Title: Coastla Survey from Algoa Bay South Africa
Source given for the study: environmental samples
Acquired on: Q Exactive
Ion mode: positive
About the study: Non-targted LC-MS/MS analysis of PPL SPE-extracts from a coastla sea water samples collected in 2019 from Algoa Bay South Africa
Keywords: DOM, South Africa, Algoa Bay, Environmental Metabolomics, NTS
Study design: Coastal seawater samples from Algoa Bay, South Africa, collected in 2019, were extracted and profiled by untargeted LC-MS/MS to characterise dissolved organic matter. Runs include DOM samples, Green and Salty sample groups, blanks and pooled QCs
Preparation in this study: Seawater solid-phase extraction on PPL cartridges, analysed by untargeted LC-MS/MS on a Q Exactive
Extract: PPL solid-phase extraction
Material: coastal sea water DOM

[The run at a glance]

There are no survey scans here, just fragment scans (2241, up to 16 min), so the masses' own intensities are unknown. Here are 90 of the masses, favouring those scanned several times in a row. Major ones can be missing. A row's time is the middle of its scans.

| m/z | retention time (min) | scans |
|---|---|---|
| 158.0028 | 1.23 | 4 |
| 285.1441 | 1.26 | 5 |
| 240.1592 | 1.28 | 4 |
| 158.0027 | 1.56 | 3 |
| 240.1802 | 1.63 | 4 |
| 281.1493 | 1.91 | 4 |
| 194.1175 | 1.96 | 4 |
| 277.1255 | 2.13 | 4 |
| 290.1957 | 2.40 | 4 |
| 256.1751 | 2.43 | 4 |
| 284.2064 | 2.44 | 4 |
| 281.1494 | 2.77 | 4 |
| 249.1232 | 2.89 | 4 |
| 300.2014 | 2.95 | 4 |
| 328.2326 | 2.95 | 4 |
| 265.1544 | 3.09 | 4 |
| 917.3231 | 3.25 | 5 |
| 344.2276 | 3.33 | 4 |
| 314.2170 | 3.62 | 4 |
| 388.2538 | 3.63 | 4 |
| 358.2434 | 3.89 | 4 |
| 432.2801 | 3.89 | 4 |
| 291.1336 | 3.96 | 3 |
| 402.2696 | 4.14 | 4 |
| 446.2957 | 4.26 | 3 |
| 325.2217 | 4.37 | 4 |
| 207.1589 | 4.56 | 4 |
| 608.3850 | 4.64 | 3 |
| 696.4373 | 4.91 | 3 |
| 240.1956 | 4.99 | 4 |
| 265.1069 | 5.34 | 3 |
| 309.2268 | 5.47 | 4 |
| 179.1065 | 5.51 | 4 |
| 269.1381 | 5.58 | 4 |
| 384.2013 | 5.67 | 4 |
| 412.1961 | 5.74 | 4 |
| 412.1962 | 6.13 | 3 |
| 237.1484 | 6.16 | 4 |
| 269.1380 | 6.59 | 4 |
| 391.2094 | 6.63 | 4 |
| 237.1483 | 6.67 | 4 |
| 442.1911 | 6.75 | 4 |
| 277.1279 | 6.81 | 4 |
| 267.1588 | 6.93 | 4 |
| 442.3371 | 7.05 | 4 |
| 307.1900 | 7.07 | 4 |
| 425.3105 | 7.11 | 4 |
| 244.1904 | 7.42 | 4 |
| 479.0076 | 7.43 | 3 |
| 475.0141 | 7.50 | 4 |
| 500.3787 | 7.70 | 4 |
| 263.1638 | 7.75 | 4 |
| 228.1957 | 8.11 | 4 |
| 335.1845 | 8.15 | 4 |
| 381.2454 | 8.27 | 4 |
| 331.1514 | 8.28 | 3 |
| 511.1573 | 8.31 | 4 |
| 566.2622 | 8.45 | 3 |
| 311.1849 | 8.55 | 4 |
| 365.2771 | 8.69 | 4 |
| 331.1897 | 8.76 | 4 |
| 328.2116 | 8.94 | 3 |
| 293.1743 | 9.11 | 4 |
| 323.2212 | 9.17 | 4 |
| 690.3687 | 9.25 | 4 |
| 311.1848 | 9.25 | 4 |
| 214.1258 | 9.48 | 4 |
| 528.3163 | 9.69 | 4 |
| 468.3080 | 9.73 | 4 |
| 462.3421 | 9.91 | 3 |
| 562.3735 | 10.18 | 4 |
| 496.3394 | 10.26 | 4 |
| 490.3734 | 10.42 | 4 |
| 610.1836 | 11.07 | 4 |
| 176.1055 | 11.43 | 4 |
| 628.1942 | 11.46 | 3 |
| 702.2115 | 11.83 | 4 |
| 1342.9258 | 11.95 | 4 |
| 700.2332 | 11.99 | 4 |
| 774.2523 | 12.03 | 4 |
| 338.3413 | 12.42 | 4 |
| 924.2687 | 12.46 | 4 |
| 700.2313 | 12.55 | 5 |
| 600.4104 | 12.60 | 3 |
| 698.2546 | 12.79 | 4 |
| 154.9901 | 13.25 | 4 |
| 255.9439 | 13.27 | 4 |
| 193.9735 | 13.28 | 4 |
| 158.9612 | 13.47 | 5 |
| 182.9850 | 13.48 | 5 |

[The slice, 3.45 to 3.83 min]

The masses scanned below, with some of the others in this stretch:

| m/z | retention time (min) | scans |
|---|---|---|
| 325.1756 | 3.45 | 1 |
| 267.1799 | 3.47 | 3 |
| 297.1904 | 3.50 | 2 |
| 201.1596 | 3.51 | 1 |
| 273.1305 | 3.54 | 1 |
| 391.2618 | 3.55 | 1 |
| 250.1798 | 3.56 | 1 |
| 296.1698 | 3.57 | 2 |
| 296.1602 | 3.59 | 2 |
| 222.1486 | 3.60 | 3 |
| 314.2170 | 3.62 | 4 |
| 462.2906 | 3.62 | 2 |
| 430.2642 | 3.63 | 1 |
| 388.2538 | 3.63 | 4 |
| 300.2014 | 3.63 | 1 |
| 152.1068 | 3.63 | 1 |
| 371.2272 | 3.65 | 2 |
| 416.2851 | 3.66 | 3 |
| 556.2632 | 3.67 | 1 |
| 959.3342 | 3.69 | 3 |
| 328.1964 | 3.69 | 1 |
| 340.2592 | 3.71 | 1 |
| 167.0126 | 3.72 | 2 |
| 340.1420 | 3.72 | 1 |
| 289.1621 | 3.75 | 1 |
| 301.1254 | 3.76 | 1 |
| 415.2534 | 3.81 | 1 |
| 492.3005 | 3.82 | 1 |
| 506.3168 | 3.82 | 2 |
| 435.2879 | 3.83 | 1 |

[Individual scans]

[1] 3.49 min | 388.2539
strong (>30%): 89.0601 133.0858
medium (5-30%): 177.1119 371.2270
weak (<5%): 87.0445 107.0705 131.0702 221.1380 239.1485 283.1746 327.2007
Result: Octaethylene glycol, OCCOCCOCCOCCOCCOCCOCCOCCO; C16H34O9, [M+NH4]+. No standard was run. Confidence 0.91. Class: Organooxygen compounds.
Structure candidates for C16H34O9 [M+NH4]+, most likely first:
- 91% Octaethylene glycol, OCCOCCOCCOCCOCCOCCOCCOCCO
- 9% something else
Peak assignments:
- 371.2270 C16H35O9+ (NH3 lost)
- 177.1119 C8H17O4+ from *CCOCCOCCOCCO
- 133.0858 C6H13O3+ from *CCOCCOCCO
- 89.0601 C4H9O2+ from *CCOCCO
- 87.0445 C4H7O2+

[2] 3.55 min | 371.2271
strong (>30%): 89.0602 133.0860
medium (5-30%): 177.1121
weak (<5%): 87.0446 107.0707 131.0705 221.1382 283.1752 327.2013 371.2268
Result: Elutes with scan 1, and the two masses fit one molecule, C16H34O9, as [M+NH4]+ there and [M+H]+ here. So this ion is probably C16H35O9+.
Peak assignments:
- 371.2268 C16H35O9+ (precursor)
- 177.1121 C8H17O4+
- 133.0860 C6H13O3+
- 89.0602 C4H9O2+
- 87.0446 C4H7O2+

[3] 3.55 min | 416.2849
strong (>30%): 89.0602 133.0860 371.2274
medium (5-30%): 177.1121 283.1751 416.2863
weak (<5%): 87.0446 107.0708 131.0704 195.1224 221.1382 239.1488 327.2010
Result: C18H42NO9+; most likely C18H38O9 as [M+NH4]+. No structure assigned. Confidence 0.84. Class: Organooxygen compounds.
Structure candidates for C18H38O9 [M+NH4]+, most likely first:
- 41% 3,6,9,12,15,18,21,24-octaoxahexacosan-1-ol, CCOCCOCCOCCOCCOCCOCCOCCOCCO
- 59% something else
Peak assignments:
- 416.2863 C18H42NO9+ (precursor)
- 371.2274 C16H35O9+ (C2H7N lost)
- 327.2010 C14H31O8+ (C4H11NO lost)
- 283.1751 C12H27O7+
- 221.1382 C10H21O5+
- 177.1121 C8H17O4+
- 133.0860 C6H13O3+
- 89.0602 C4H9O2+
- 87.0446 C4H7O2+

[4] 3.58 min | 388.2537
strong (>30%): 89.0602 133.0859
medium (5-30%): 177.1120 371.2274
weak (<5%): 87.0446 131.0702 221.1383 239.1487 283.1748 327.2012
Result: Octaethylene glycol, OCCOCCOCCOCCOCCOCCOCCOCCO; C16H34O9, [M+NH4]+. No standard was run. Confidence 0.91. Class: Organooxygen compounds.
Structure candidates for C16H34O9 [M+NH4]+, most likely first:
- 91% Octaethylene glycol, OCCOCCOCCOCCOCCOCCOCCOCCO
- 9% something else
Peak assignments:
- 371.2274 C16H35O9+ (NH3 lost)
- 177.1120 C8H17O4+ from *CCOCCOCCOCCO
- 133.0859 C6H13O3+ from *CCOCCOCCO
- 89.0602 C4H9O2+ from *CCOCCO

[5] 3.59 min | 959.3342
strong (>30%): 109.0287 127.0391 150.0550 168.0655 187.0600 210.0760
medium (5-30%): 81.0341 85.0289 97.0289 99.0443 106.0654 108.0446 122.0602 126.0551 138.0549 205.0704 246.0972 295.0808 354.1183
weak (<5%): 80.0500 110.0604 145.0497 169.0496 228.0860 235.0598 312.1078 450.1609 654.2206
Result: Low-mass fragments fit 168.0655 C8H10NO3+, 138.0549 C7H8NO2+, 127.0391 C6H7O3+, 126.0551 C6H8NO2+, 122.0602 C7H8NO+, 109.0287 C6H5O2+, 108.0446 C6H6NO+, 106.0654 C7H8N+, 99.0443 C5H7O2+, 97.0289 C5H5O2+, 85.0289 C4H5O2+, 81.0341 C5H5O+.

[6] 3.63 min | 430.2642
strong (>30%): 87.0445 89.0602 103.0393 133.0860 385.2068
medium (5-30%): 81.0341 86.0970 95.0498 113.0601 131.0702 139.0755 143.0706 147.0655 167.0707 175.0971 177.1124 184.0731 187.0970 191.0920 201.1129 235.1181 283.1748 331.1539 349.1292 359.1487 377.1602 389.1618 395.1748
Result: Ion formula C18H40NO10+; adduct and structure open. Confidence 0.98.
Peak assignments:
- 385.2068 C16H33O10+ (C2H7N lost)
- 283.1748 C12H27O7+
- 235.1181 C10H19O6+
- 201.1129 C10H17O4+
- 191.0920 C8H15O5+
- 187.0970 C9H15O4+
- 177.1124 C8H17O4+
- 175.0971 C8H15O4+
- 167.0707 C9H11O3+
- 147.0655 C6H11O4+
- 143.0706 C7H11O3+
- 139.0755 C8H11O2+
- 133.0860 C6H13O3+
- 131.0702 C6H11O3+
- 113.0601 C6H9O2+
- 103.0393 C4H7O3+
- 95.0498 C6H7O+
- 89.0602 C4H9O2+
- 87.0445 C4H7O2+
- 81.0341 C5H5O+

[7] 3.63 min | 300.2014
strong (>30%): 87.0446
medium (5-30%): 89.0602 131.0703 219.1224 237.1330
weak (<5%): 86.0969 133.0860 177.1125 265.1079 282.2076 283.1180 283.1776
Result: [M+NH4]+ of C12H26O7; a weak lead is Hexaethylene glycol, OCCOCCOCCOCCOCCOCCO or something close to it. Confidence 0.61.
Structure candidates for C12H26O7 [M+NH4]+, most likely first:
- 37% Hexaethylene glycol, OCCOCCOCCOCCOCCOCCO
- 63% something else
Peak assignments:
- 237.1330 C10H21O6+
- 219.1224 C10H19O5+
- 131.0703 C6H11O3+
- 89.0602 C4H9O2+
- 87.0446 C4H7O2+

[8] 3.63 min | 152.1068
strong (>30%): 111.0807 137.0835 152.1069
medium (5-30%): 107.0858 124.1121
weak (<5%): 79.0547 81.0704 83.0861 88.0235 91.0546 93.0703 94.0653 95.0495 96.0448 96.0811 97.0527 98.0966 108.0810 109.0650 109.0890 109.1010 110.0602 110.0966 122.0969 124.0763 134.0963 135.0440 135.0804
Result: Ion formula C9H14NO+; adduct and structure open. Confidence 1.00.
Peak assignments:
- 152.1069 C9H14NO+ (precursor)
- 137.0835 C8H11NO+•
- 135.0804 C9H11O+ (NH3 lost)
- 134.0963 C9H12N+ (H2O lost)
- 124.1121 C8H14N+ (CO lost)
- 111.0807 C7H11O+ (C2H3N lost)
- 110.0966 C7H12N+ (C2H2O lost)
- 110.0602 C6H8NO+ (C3H6 lost)
- 109.0650 C7H9O+ (C2H5N lost)
- 107.0858 C8H11+ (CH3NO lost)
- 93.0703 C7H9+ (C2H5NO lost)

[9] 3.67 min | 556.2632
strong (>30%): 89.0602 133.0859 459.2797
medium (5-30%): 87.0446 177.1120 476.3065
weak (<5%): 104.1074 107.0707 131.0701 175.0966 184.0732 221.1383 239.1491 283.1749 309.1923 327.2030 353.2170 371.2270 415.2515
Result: [M+NH4]+ of C20H42O14S; best candidate, uncertain: O=S(=O)(O)OCCOCCOCCOCCOCCOCCOCCOCCOCCOCCO. Confidence 0.65.
Structure candidates for C20H42O14S [M+NH4]+, most likely first:
- 65% O=S(=O)(O)OCCOCCOCCOCCOCCOCCOCCOCCOCCOCCO
- 35% something else
Peak assignments:
- 459.2797 C20H43O11+ (H3NO3S lost)
- 221.1383 C10H21O5+
- 177.1120 C8H17O4+
- 133.0859 C6H13O3+
- 89.0602 C4H9O2+
- 87.0446 C4H7O2+

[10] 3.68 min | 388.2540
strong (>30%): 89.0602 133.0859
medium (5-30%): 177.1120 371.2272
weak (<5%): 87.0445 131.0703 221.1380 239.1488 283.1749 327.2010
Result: Octaethylene glycol, OCCOCCOCCOCCOCCOCCOCCOCCO; C16H34O9, [M+NH4]+. No standard was run. Confidence 0.91.
Structure candidates for C16H34O9 [M+NH4]+, most likely first:
- 91% Octaethylene glycol, OCCOCCOCCOCCOCCOCCOCCOCCO
- 9% something else
Peak assignments:
- 371.2272 C16H35O9+ (NH3 lost)
- 177.1120 C8H17O4+ from *CCOCCOCCOCCO
- 133.0859 C6H13O3+ from *CCOCCOCCO
- 89.0602 C4H9O2+ from *CCOCCO
- 87.0445 C4H7O2+

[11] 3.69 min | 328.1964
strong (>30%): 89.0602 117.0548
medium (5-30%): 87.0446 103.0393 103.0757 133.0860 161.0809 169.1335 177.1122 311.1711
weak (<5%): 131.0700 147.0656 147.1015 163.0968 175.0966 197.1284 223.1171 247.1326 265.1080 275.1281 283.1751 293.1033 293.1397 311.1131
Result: Likely COC(=O)COCCOCCOCCOCCOCCO (C13H26O8, [M+NH4]+). Confidence 0.72. Class: Carboxylic acids and derivatives.
Structure candidates for C13H26O8 [M+NH4]+, most likely first:
- 72% COC(=O)COCCOCCOCCOCCOCCO
- 28% something else
Peak assignments:
- 311.1711 C13H27O8+ (NH3 lost)
- 177.1122 C8H17O4+ from *CCOCCOCCOCCO
- 161.0809 C7H13O4+
- 133.0860 C6H13O3+ from *CCOCCOCCO
- 117.0548 C5H9O3+
- 103.0757 C5H11O2+
- 103.0393 C4H7O3+
- 89.0602 C4H9O2+ from *CCOCCO
- 87.0446 C4H7O2+

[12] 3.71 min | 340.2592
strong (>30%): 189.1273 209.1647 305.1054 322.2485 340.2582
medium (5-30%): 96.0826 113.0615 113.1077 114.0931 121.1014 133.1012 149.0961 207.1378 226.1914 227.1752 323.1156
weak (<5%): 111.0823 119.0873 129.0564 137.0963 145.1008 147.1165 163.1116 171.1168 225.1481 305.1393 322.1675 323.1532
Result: C18H34N3O3+; most likely C18H33N3O3 as [M+H]+. No structure assigned. Confidence 0.71.
Structure candidates, most likely first:
- 26% O=C1CCCCCNC(=O)CCCCCNC(=O)CCCCCN1 as [M+H]+
- 5% 6-[6-(6-aminohexanoylamino)hexanoylamino]hexanoic acid, NCCCCCC(=O)NCCCCCC(=O)NCCCCCC(=O)O as [M+H-H2O]+
- 69% something else
Peak assignments:
- 340.2582 C18H34N3O3+ (precursor)
- 322.2485 C18H32N3O2+ (H2O lost)
- 227.1752 C12H23N2O2+
- 226.1914 C12H24N3O+
- 209.1647 C12H21N2O+
- 207.1378 C13H19O2+
- 163.1116 C11H15O+
- 149.0961 C10H13O+
- 147.1165 C11H15+
- 133.1012 C10H13+
- 121.1014 C9H13+
- 113.1077 C6H13N2+

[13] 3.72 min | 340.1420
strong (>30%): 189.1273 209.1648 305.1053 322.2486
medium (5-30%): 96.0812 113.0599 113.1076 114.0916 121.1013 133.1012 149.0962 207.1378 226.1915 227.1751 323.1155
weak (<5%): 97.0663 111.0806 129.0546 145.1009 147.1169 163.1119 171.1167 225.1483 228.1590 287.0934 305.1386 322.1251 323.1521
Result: Best ion formula, uncertain: C13H26NO7S+. Much of the strong signal is not assigned to this ion.

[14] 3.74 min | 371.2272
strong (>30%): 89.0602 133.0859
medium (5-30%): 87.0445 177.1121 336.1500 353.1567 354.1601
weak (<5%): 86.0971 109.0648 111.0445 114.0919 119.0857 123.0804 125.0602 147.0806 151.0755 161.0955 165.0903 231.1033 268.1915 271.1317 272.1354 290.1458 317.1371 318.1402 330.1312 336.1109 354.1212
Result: This mass peaks at the same time as that of scan 1, and the two masses fit one molecule, C16H34O9, as [M+NH4]+ there and [M+H]+ here. Likely Octaethylene glycol, OCCOCCOCCOCCOCCOCCOCCOCCO (C16H34O9, [M+H]+). Confidence 0.87. Class: Organooxygen compounds.
Structure candidates for C16H34O9 [M+H]+, most likely first:
- 87% Octaethylene glycol, OCCOCCOCCOCCOCCOCCOCCOCCO
- 13% something else
Peak assignments:
- 177.1121 C8H17O4+ from *CCOCCOCCOCCO
- 133.0859 C6H13O3+ from *CCOCCOCCO
- 89.0602 C4H9O2+ from *CCOCCO
- 87.0445 C4H7O2+

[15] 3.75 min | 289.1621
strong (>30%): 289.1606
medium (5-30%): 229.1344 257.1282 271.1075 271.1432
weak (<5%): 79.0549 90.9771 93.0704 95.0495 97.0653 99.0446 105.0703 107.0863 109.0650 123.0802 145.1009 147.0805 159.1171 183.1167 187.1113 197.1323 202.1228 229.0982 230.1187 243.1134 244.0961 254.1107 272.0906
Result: Low-mass fragments fit 159.1171 C12H15+, 145.1009 C11H13+, 123.0802 C8H11O+, 109.0650 C7H9O+, 107.0863 C8H11+, 105.0703 C8H9+, 97.0653 C6H9O+, 95.0495 C6H7O+, 93.0704 C7H9+, 79.0549 C6H7+.

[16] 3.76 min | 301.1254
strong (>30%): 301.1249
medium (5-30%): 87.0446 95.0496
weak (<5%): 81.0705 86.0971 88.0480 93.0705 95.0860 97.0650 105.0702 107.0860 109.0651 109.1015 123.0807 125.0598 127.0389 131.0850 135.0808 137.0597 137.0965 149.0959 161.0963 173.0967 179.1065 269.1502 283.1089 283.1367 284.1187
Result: Low-mass fragments fit 149.0959 C10H13O+, 137.0965 C9H13O+, 135.0808 C9H11O+, 125.0598 C7H9O2+, 123.0807 C8H11O+, 109.1015 C8H13+, 109.0651 C7H9O+, 107.0860 C8H11+, 105.0702 C8H9+, 97.0650 C6H9O+, 95.0860 C7H11+, 95.0496 C6H7O+, 93.0705 C7H9+, 87.0446 C4H7O2+, 86.0971 C5H12N+, 81.0705 C6H9+. Commonly read as 86.0971 (leucine or isoleucine immonium), though other structures fit.

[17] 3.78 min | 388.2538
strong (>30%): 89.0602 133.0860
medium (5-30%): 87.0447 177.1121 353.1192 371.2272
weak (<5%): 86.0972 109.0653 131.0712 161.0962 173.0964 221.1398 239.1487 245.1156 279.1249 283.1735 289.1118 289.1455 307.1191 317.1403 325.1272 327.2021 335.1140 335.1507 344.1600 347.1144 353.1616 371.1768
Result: Likely Octaethylene glycol, OCCOCCOCCOCCOCCOCCOCCOCCO (C16H34O9, [M+NH4]+). Confidence 0.88. Class: Organooxygen compounds.
Structure candidates for C16H34O9 [M+NH4]+, most likely first:
- 88% Octaethylene glycol, OCCOCCOCCOCCOCCOCCOCCOCCO
- 12% something else
Peak assignments:
- 371.2272 C16H35O9+ (NH3 lost)
- 177.1121 C8H17O4+ from *CCOCCOCCOCCO
- 133.0860 C6H13O3+ from *CCOCCOCCO
- 89.0602 C4H9O2+ from *CCOCCO
- 87.0447 C4H7O2+

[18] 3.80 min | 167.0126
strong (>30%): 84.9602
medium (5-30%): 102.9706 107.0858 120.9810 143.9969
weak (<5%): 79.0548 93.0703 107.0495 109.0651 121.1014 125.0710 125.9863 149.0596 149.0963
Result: Reads as inorganic or metal-containing ion. Confidence 0.80.

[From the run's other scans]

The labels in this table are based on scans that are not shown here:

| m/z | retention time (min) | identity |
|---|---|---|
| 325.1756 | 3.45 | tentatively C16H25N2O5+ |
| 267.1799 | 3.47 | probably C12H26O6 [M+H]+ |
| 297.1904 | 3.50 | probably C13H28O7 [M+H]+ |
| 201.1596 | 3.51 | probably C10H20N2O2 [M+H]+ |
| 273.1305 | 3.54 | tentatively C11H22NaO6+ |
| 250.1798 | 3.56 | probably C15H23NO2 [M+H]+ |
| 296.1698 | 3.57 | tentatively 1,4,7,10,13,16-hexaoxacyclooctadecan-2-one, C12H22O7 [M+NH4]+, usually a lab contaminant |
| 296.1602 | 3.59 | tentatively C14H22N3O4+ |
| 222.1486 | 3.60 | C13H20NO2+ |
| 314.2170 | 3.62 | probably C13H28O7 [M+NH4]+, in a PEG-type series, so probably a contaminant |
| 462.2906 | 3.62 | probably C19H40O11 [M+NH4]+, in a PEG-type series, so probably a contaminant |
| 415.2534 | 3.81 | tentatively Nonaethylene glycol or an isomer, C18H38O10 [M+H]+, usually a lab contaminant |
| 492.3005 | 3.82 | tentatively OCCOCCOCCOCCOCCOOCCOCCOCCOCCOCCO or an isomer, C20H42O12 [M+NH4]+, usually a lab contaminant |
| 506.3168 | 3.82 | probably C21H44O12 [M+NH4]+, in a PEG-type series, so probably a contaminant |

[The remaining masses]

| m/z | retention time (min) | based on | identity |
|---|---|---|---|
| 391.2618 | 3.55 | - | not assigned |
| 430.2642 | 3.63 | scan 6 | C18H40NO10+, in a PEG-type series, so probably a contaminant |
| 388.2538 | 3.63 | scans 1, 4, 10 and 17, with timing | probably [M+NH4]+ of the molecule that gives 371.2272 (likely Octaethylene glycol), usually a lab contaminant |
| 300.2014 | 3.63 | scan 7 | tentatively Hexaethylene glycol or an isomer, C12H26O7 [M+NH4]+, usually a lab contaminant |
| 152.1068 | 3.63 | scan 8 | C9H14NO+ |
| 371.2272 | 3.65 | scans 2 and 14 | likely Octaethylene glycol, C16H34O9 [M+H]+, usually a lab contaminant |
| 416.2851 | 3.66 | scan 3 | probably C18H38O9 [M+NH4]+, in a PEG-type series, so probably a contaminant |
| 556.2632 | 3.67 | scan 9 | tentatively O=S(=O)(O)OCCOCCOCCOCCOCCOCCOCCOCCOCCOCCO, C20H42O14S [M+NH4]+, usually a lab contaminant |
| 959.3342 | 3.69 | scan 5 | not assigned |
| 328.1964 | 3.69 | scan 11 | likely COC(=O)COCCOCCOCCOCCOCCO, C13H26O8 [M+NH4]+, usually a lab contaminant |
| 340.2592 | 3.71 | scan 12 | probably C18H33N3O3 [M+H]+ |
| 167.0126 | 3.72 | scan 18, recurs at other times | probably an inorganic or metal-containing ion (perhaps background, or a peak's tail) |
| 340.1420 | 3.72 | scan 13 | tentatively C13H26NO7S+ (the spectrum may be mixed) |
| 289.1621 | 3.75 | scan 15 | not assigned |
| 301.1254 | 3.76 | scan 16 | not assigned |
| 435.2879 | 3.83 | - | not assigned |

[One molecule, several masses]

- At 3.65 min, 2 masses probably come from one molecule, likely Octaethylene glycol (C16H34O9), usually a lab contaminant: 371.2272 [M+H]+ and 388.2538 [M+NH4]+.